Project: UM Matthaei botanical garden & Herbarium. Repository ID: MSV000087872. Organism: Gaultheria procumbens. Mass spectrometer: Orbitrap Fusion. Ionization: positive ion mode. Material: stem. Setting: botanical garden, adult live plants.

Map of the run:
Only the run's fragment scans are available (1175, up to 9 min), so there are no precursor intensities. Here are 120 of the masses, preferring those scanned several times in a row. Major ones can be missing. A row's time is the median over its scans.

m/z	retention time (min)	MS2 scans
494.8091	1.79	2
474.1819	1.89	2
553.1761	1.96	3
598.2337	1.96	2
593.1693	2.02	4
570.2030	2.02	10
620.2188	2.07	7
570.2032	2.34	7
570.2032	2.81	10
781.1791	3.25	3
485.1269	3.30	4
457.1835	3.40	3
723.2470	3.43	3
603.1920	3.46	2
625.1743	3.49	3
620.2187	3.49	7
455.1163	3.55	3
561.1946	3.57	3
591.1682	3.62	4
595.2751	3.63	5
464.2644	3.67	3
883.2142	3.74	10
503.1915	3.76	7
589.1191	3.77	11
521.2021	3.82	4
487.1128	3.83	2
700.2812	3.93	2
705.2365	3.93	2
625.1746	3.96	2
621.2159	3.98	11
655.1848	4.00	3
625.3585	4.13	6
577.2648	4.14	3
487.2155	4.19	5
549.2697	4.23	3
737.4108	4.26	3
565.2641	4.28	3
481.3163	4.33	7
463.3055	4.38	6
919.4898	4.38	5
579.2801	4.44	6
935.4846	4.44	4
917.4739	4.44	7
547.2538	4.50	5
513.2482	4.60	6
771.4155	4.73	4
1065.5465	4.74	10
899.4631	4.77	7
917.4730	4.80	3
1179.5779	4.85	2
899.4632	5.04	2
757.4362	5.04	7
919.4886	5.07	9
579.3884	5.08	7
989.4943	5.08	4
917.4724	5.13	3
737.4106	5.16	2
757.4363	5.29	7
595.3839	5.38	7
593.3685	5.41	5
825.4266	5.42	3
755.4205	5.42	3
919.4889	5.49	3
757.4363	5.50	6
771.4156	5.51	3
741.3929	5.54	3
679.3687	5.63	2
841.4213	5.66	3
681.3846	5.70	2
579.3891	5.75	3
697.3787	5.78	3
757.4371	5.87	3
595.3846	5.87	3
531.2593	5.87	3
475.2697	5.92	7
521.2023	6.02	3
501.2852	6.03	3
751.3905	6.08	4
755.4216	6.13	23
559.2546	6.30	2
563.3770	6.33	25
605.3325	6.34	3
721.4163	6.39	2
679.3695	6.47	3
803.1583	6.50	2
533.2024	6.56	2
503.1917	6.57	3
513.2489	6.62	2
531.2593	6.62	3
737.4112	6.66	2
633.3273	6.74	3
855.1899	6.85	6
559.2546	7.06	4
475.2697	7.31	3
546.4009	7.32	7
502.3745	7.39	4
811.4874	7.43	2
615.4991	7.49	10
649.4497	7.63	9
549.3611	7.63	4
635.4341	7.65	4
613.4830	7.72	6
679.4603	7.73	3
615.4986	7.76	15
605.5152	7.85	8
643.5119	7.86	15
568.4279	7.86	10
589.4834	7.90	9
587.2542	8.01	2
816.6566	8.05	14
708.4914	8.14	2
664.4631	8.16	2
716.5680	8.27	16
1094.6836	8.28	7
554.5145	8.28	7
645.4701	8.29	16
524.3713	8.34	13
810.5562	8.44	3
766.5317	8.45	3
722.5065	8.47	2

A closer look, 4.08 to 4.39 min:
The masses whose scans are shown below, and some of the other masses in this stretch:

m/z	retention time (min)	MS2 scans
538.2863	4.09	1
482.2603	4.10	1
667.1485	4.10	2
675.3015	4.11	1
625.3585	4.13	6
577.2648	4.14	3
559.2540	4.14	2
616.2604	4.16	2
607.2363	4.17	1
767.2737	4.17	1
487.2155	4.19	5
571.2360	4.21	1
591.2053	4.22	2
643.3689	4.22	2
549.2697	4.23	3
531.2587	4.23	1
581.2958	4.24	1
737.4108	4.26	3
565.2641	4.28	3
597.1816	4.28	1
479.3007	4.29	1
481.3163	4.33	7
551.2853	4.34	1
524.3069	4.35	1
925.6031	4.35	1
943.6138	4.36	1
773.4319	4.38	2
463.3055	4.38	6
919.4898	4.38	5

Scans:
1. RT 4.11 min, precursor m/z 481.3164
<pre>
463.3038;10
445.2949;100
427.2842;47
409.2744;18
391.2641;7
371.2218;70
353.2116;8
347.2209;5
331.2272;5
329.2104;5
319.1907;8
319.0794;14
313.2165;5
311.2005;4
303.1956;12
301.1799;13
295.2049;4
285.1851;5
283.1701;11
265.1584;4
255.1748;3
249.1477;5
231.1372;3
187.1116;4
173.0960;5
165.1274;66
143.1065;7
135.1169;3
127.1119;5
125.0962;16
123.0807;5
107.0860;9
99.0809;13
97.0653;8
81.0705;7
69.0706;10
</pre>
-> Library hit: Ecdysterone; C27H44O7; [M+H]+; CC(C)(O)CCC(O)C(C)(O)C1CCC2(O)C3=CC(=O)C4CC(O)C(O)CC4(C)C3CCC12C. The spectrum does not separate it from CC(C)(O)CCC(O)C(C)(O)C1CCC2(O)C3=C(CCC12C)C1(C)CC(O)C(O)CC1C(=O)C3. (Lipids and lipid-like molecules / Steroids and steroid derivatives).
Assigned peaks:
  69.0706 C5H9+
  81.0705 C6H9+
  97.0653 C6H9O+
  99.0809 C6H11O+
  107.0860 C8H11+
  123.0807 C8H11O+
  125.0962 C8H13O+
  127.1119 C8H15O+
  143.1065 C8H15O2+
  165.1274 C11H17O+
  173.0960 C12H13O+
  187.1116 C13H15O+
  249.1477 C15H21O3+
  303.1956 C19H27O3+
  319.1907 C19H27O4+
  331.2272 C21H31O3+
  347.2209 C21H31O4+
  391.2641 C27H35O2+
  409.2744 C27H37O3+
  427.2842 C27H39O4+
  445.2949 C27H41O5+
  463.3038 C27H43O6+

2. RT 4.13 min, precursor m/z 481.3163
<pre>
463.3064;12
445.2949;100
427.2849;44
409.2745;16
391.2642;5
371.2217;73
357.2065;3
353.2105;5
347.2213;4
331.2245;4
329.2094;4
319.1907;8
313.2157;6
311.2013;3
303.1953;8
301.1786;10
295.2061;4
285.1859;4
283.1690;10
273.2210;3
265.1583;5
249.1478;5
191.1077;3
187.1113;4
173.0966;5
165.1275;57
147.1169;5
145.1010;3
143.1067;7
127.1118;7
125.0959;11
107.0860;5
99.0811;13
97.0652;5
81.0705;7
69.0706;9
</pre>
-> [M+H]+, C27H44O7, CC(C)(O)CCC(O)C(C)(O)C1CCC2(O)C3=CC(=O)C4CC(O)C(O)CC4(C)C3CCC12C, Ecdysterone [level 2] Ambiguous: CC(C)(O)CCC(O)C(C)(O)C1CCC2(O)C3=C(CCC12C)C1(C)CC(O)C(O)CC1C(=O)C3 fits too. (Lipids and lipid-like molecules > Steroids and steroid derivatives).
Assigned peaks:
  69.0706 C5H9+
  81.0705 C6H9+
  97.0652 C6H9O+
  99.0811 C6H11O+
  107.0860 C8H11+
  125.0959 C8H13O+
  127.1118 C8H15O+
  143.1067 C8H15O2+
  147.1169 C11H15+
  165.1275 C11H17O+
  173.0966 C12H13O+
  187.1113 C13H15O+
  249.1478 C15H21O3+
  303.1953 C19H27O3+
  319.1907 C19H27O4+
  347.2213 C21H31O4+
  391.2642 C27H35O2+
  409.2745 C27H37O3+
  427.2849 C27H39O4+
  445.2949 C27H41O5+
  463.3064 C27H43O6+

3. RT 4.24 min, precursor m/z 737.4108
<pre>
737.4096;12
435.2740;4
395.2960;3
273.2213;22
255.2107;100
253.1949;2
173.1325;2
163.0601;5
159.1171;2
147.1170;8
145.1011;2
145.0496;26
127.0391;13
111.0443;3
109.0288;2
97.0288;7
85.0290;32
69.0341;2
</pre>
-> Composition C39H61O13+; not identified further. Class: Steroids and steroid derivatives.
Assigned peaks:
  85.0290 C4H5O2+
  97.0288 C5H5O2+
  127.0391 C6H7O3+
  145.0496 C6H9O4+
  147.1170 C11H15+
  163.0601 C6H11O5+
  255.2107 C19H27+
  273.2213 C19H29O+
  737.4096 precursor

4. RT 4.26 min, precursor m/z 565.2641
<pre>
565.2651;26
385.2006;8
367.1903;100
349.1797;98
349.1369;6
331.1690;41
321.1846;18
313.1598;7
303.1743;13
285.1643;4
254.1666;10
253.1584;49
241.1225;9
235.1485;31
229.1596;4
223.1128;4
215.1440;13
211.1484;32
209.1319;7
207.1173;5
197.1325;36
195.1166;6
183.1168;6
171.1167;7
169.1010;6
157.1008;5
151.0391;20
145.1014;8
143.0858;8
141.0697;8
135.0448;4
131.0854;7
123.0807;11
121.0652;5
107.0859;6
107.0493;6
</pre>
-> [M+H]+ of C29H40O11; a weak lead is CC12CCC3C(CCC4(OC5OC(CO)C(O)C(O)C5O)C=CCCC34O)C1(O)CC(O)C2c1ccc(=O)oc1 or something close to it. Class: Steroids and steroid derivatives.
Assigned peaks:
  107.0493 C7H7O+
  107.0859 C8H11+
  121.0652 C8H9O+
  123.0807 C8H11O+
  131.0854 C10H11+
  135.0448 C8H7O2+
  141.0697 C11H9+
  143.0858 C11H11+
  145.1014 C11H13+
  151.0391 C8H7O3+
  157.1008 C12H13+
  169.1010 C13H13+
  171.1167 C13H15+
  183.1168 C14H15+
  195.1166 C15H15+
  197.1325 C15H17+
  207.1173 C16H15+
  209.1319 C16H17+
  211.1484 C16H19+
  215.1440 C15H19O+
  223.1128 C16H15O+
  229.1596 C16H21O+
  235.1485 C18H19+
  241.1225 C16H17O2+
  253.1584 C18H21O+
  254.1666 C18H22O+•
  285.1643 C22H21+
  303.1743 C22H23O+
  321.1846 C22H25O2+
  367.1903 C23H27O4+
  385.2006 C23H29O5+
  565.2651 precursor

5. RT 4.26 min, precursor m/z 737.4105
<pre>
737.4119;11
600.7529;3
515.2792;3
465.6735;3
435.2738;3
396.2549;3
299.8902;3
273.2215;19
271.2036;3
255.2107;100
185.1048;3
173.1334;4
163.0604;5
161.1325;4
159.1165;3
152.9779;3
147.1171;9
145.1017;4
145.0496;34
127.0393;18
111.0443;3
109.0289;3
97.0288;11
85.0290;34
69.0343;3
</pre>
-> Composition C39H61O13+; not identified further. Class: Steroids and steroid derivatives.
Assigned peaks:
  85.0290 C4H5O2+
  97.0288 C5H5O2+
  127.0393 C6H7O3+
  145.0496 C6H9O4+
  145.1017 C11H13+
  147.1171 C11H15+
  163.0604 C6H11O5+
  255.2107 C19H27+
  273.2215 C19H29O+
  737.4119 precursor

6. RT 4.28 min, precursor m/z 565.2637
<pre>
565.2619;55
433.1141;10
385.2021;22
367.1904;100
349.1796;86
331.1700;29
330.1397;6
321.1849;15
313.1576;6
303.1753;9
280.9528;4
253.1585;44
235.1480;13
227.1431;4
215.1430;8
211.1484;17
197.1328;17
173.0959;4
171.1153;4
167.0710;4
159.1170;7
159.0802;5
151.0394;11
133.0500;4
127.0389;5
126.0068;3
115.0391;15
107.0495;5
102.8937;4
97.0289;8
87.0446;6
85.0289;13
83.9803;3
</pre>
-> C29H41O11+; most likely C29H40O11 as [M+H]+. No structure assigned. Class: Steroids and steroid derivatives.
Assigned peaks:
  85.0289 C4H5O2+
  87.0446 C4H7O2+
  97.0289 C5H5O2+
  107.0495 C7H7O+
  115.0391 C5H7O3+
  127.0389 C6H7O3+
  151.0394 C8H7O3+
  159.0802 C11H11O+
  159.1170 C12H15+
  173.0959 C12H13O+
  197.1328 C15H17+
  211.1484 C16H19+
  215.1430 C15H19O+
  235.1480 C18H19+
  253.1585 C18H21O+
  303.1753 C22H23O+
  321.1849 C22H25O2+
  367.1904 C23H27O4+
  385.2021 C23H29O5+
  565.2619 precursor

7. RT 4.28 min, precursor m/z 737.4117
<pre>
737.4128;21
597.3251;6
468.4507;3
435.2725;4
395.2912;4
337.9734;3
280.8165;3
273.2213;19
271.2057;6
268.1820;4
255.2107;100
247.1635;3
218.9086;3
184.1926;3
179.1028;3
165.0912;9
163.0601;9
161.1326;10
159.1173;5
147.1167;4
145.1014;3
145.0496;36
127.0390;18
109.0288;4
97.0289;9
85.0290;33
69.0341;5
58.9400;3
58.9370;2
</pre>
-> Composition C39H61O13+; not identified further. Class: Steroids and steroid derivatives.
Assigned peaks:
  69.0341 C4H5O+
  85.0290 C4H5O2+
  97.0289 C5H5O2+
  127.0390 C6H7O3+
  145.0496 C6H9O4+
  147.1167 C11H15+
  159.1173 C12H15+
  161.1326 C12H17+
  163.0601 C6H11O5+
  165.0912 C10H13O2+
  255.2107 C19H27+
  271.2057 C19H27O+
  273.2213 C19H29O+
  597.3251 C31H49O11+
  737.4128 precursor

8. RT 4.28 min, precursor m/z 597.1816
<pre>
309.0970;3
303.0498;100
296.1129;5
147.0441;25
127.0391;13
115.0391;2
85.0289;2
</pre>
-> Composition C27H33O15+; not identified further. Class: Flavonoids.
Possible structures for C27H32O15 [M+H]+ (probability):
  CCC(O)C(O)C(O)COCC1OC(Oc2c(-c3ccc(O)c(O)c3)oc3cc(O)cc(O)c3c2=O)C(O)C(O)C1O, p=31%
  none of these, p=69%
Assigned peaks:
  127.0391 C6H7O3+
  147.0441 C9H7O2+
  303.0498 C15H11O7+

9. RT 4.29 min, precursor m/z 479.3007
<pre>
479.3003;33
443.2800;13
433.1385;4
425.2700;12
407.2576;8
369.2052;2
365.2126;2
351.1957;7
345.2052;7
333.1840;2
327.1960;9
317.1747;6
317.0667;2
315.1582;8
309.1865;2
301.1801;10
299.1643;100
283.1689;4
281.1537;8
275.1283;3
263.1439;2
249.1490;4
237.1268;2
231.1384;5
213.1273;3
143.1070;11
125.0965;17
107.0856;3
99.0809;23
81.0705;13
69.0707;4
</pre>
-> Composition C27H43O7+; not identified further.

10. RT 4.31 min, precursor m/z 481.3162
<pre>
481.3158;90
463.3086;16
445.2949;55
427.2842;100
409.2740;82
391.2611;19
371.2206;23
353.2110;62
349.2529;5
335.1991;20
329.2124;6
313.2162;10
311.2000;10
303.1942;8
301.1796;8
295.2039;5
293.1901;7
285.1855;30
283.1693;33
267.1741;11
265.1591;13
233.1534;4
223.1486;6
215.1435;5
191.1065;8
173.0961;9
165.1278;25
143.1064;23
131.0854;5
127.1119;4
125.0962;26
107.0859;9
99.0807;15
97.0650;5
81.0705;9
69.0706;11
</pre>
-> [M+H]+ of C27H44O7, probably Ecdysterone, CC(C)(O)CCC(O)C(C)(O)C1CCC2(O)C3=CC(=O)C4CC(O)C(O)CC4(C)C3CCC12C. Class: Steroids and steroid derivatives.
Possible structures for C27H44O7 [M+H]+ (probability):
  Ecdysterone, CC(C)(O)CCC(O)C(C)(O)C1CCC2(O)C3=CC(=O)C4CC(O)C(O)CC4(C)C3CCC12C, p=74%
  CC(C)(O)CCC(O)C(C)(O)C1CCC(=O)C23CC(=O)C4CC(O)C(O)CC4(C)C2CCC13C, p=3%
  none of these, p=23%
Assigned peaks:
  69.0706 C5H9+
  81.0705 C6H9+
  97.0650 C6H9O+
  99.0807 C6H11O+
  107.0859 C8H11+
  125.0962 C8H13O+
  127.1119 C8H15O+
  131.0854 C10H11+
  143.1064 C8H15O2+
  165.1278 C11H17O+
  173.0961 C12H13O+
  191.1065 C12H15O2+
  215.1435 C15H19O+
  223.1486 C17H19+
  233.1534 C15H21O2+
  303.1942 C19H27O3+
  349.2529 C25H33O+
  409.2740 C27H37O3+
  427.2842 C27H39O4+
  445.2949 C27H41O5+
  481.3158 precursor

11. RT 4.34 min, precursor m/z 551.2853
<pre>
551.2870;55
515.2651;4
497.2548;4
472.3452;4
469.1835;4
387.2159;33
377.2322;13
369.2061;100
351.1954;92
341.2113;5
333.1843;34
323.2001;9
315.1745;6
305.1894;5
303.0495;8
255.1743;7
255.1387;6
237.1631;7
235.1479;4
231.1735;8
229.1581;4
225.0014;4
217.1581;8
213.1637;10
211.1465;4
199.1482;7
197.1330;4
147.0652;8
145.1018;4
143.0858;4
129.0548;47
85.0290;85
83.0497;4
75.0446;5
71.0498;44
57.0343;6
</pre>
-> C29H43O10+; most likely C29H42O10 as [M+H]+. No structure assigned. Class: Steroids and steroid derivatives.
Possible structures for C29H42O10 [M+H]+ (probability):
  Aspecioside, CC1OC(OC2CCC3(C)C(C2)CC2OC24C3CC(O)C2(C)C(C3=CC(=O)OC3)CCC24O)C(O)C(O)C1O, p=11%
  Convallatoxin, CC1OC(OC2CCC3(C=O)C4CCC5(C)C(C6=CC(=O)OC6)CCC5(O)C4CCC3(O)C2)C(O)C(O)C1O, p=5%
  Adonitoxin, CC1OC(OC2CCC3(C=O)C(CCC4C3CCC3(C)C(C5=CC(=O)OC5)C(O)CC43O)C2)C(O)C(O)C1O, p=4%
  none of these, p=80%
Assigned peaks:
  57.0343 C3H5O+
  71.0498 C4H7O+
  75.0446 C3H7O2+
  83.0497 C5H7O+
  85.0290 C4H5O2+
  129.0548 C6H9O3+
  143.0858 C11H11+
  147.0652 C6H11O4+
  197.1330 C15H17+
  199.1482 C15H19+
  213.1637 C16H21+
  217.1581 C15H21O+
  229.1581 C16H21O+
  231.1735 C16H23O+
  237.1631 C18H21+
  255.1387 C17H19O2+
  255.1743 C18H23O+
  303.0495 C15H11O7+
  323.2001 C22H27O2+
  341.2113 C22H29O3+
  369.2061 C23H29O4+
  377.2322 C22H33O5+
  387.2159 C23H31O5+
  515.2651 C29H39O8+
  551.2870 precursor

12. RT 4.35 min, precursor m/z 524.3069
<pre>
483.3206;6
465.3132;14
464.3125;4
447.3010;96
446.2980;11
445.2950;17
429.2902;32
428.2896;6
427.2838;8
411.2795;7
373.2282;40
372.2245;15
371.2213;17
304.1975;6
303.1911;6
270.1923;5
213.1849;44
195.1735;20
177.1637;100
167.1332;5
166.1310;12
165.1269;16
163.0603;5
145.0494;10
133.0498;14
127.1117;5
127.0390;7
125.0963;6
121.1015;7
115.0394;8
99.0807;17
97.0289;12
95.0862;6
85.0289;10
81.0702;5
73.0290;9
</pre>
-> C24H46NO11+; most likely C24H42O11 as [M+NH4]+. No structure assigned.
Possible structures for C24H42O11 [M+NH4]+ (probability):
  CC1=C(CCC(C)O)C(C)(C)CC(OC2OC(COC3OCC(O)C(O)C3O)C(O)C(O)C2O)C1, p=17%
  4-Megastigmene-6a,9R-diol 9-[apiosyl-(1->6)-glucoside], CC1=CCCC(C)(C)C1(O)CCC(C)OC1OC(COC2OCC(O)(CO)C2O)C(O)C(O)C1O, p=4%
  CC1=C(CCC(C)O)C(C)(C)CC(OC2OC(COC3OC(CO)C(O)C3O)C(O)C(O)C2O)C1, p=4%
  CC(O)C=CC1C(C)CC(OC2OC(COC3OC(CO)C(O)C3O)C(O)C(O)C2O)CC1(C)C, p=3%
  none of these, p=72%
Assigned peaks:
  73.0290 C3H5O2+
  81.0702 C6H9+
  85.0289 C4H5O2+
  95.0862 C7H11+
  97.0289 C5H5O2+
  99.0807 C6H11O+
  115.0394 C5H7O3+
  121.1015 C9H13+
  125.0963 C8H13O+
  127.0390 C6H7O3+
  127.1117 C8H15O+
  133.0498 C5H9O4+
  145.0494 C6H9O4+
  163.0603 C6H11O5+
  165.1269 C11H17O+
  177.1637 C13H21+
  195.1735 C13H23O+
  213.1849 C13H25O2+
  372.2245 C15H34NO9+

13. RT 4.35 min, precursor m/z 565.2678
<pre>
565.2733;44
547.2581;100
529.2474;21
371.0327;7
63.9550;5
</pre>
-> Best ion formula, uncertain: C29H41O11+. This scan alone may not settle the call.

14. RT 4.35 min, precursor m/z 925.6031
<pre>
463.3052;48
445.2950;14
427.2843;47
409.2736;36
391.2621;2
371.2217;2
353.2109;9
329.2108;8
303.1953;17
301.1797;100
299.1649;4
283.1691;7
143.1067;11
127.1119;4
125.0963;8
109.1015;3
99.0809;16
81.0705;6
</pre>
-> Composition C54H85O12+; not identified further. Class: Steroids and steroid derivatives.
Possible structures for C27H42O6 [2M+H]+ (probability):
  CC(C)(O)CCC(O)C(C)(O)C1CCC2C3=CC(=O)C4CC(O)C(O)CC4(C)C3=CCC21C, p=19%
  shidasterone, CC1(C)CCC(C(C)(O)C2CCC3(O)C4=CC(=O)C5CC(O)C(O)CC5(C)C4CCC23C)O1, p=9%
  CC(C)(O)CCC(O)C(C)(O)C1CCC2(O)C3=CC(=O)C4CC=C(O)CC4(C)C3CCC12C, p=7%
  none of these, p=65%
Assigned peaks:
  81.0705 C6H9+
  99.0809 C6H11O+
  125.0963 C8H13O+
  143.1067 C8H15O2+
  283.1691 C19H23O2+
  299.1649 C19H23O3+
  301.1797 C19H25O3+
  303.1953 C19H27O3+
  329.2108 C21H29O3+
  353.2109 C23H29O3+
  409.2736 C27H37O3+
  427.2843 C27H39O4+
  445.2950 C27H41O5+
  463.3052 C27H43O6+

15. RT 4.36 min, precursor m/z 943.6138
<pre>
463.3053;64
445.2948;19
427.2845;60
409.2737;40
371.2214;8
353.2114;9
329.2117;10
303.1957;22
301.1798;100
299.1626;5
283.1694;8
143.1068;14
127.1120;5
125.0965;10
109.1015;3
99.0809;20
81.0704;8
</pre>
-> Best ion formula, uncertain: C54H87O13+. This ion alone may not settle the call.
Assigned peaks:
  81.0704 C6H9+
  99.0809 C6H11O+
  125.0965 C8H13O+
  127.1120 C8H15O+
  143.1068 C8H15O2+
  283.1694 C19H23O2+
  301.1798 C19H25O3+
  303.1957 C19H27O3+
  329.2117 C21H29O3+
  353.2114 C23H29O3+
  371.2214 C23H31O4+
  409.2737 C27H37O3+
  427.2845 C27H39O4+
  445.2948 C27H41O5+
  463.3053 C27H43O6+

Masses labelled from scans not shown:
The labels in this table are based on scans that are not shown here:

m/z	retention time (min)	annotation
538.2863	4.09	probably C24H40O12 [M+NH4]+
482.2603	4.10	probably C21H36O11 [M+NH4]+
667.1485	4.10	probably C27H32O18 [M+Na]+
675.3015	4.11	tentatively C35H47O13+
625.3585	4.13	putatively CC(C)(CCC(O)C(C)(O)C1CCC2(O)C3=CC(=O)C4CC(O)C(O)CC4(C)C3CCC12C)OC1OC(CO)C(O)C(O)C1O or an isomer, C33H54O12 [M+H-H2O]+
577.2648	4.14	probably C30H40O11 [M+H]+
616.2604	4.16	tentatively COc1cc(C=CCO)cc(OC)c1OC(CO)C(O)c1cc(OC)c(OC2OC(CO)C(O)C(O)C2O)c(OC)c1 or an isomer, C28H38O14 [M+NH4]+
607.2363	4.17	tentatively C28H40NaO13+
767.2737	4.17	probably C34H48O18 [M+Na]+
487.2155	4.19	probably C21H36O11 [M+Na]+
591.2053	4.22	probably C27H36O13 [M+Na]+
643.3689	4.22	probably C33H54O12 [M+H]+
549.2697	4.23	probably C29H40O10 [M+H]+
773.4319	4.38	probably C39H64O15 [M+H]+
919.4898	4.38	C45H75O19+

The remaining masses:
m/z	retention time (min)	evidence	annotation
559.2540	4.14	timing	probably [M+H-H2O]+ of the molecule that gives 577.2648 (C30H40O11)
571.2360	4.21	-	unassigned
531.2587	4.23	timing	probably [M+H-H2O]+ of the molecule that gives 549.2697 (C29H40O10)
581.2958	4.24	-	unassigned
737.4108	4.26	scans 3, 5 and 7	C39H61O13+
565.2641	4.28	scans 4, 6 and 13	tentatively CC12CCC3C(CCC4(OC5OC(CO)C(O)C(O)C5O)C=CCCC34O)C1(O)CC(O)C2c1ccc(=O)oc1 or an isomer, C29H40O11 [M+H]+
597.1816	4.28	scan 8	C27H33O15+
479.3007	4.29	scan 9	probably C27H43O7+
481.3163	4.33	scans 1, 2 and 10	putatively Ecdysterone or an isomer, C27H44O7 [M+H]+
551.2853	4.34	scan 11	probably C29H42O10 [M+H]+
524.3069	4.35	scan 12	probably C24H42O11 [M+NH4]+
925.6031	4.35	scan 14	C54H85O12+
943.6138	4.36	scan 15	tentatively C54H87O13+
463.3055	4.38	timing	probably [M+H-H2O]+ of the molecule that gives 481.3163 (putatively Ecdysterone or an isomer)

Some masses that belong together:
- At 4.14 min, 2 masses probably come from one molecule, C30H40O11: 577.2648 [M+H]+ and 559.2540 [M+H-H2O]+.
- At 4.23 min, 2 masses probably come from one molecule, C29H40O10: 549.2697 [M+H]+ and 531.2587 [M+H-H2O]+.
- At 4.33 min, 2 masses probably come from one molecule, putatively Ecdysterone or an isomer (C27H44O7): 481.3163 [M+H]+ and 463.3055 [M+H-H2O]+.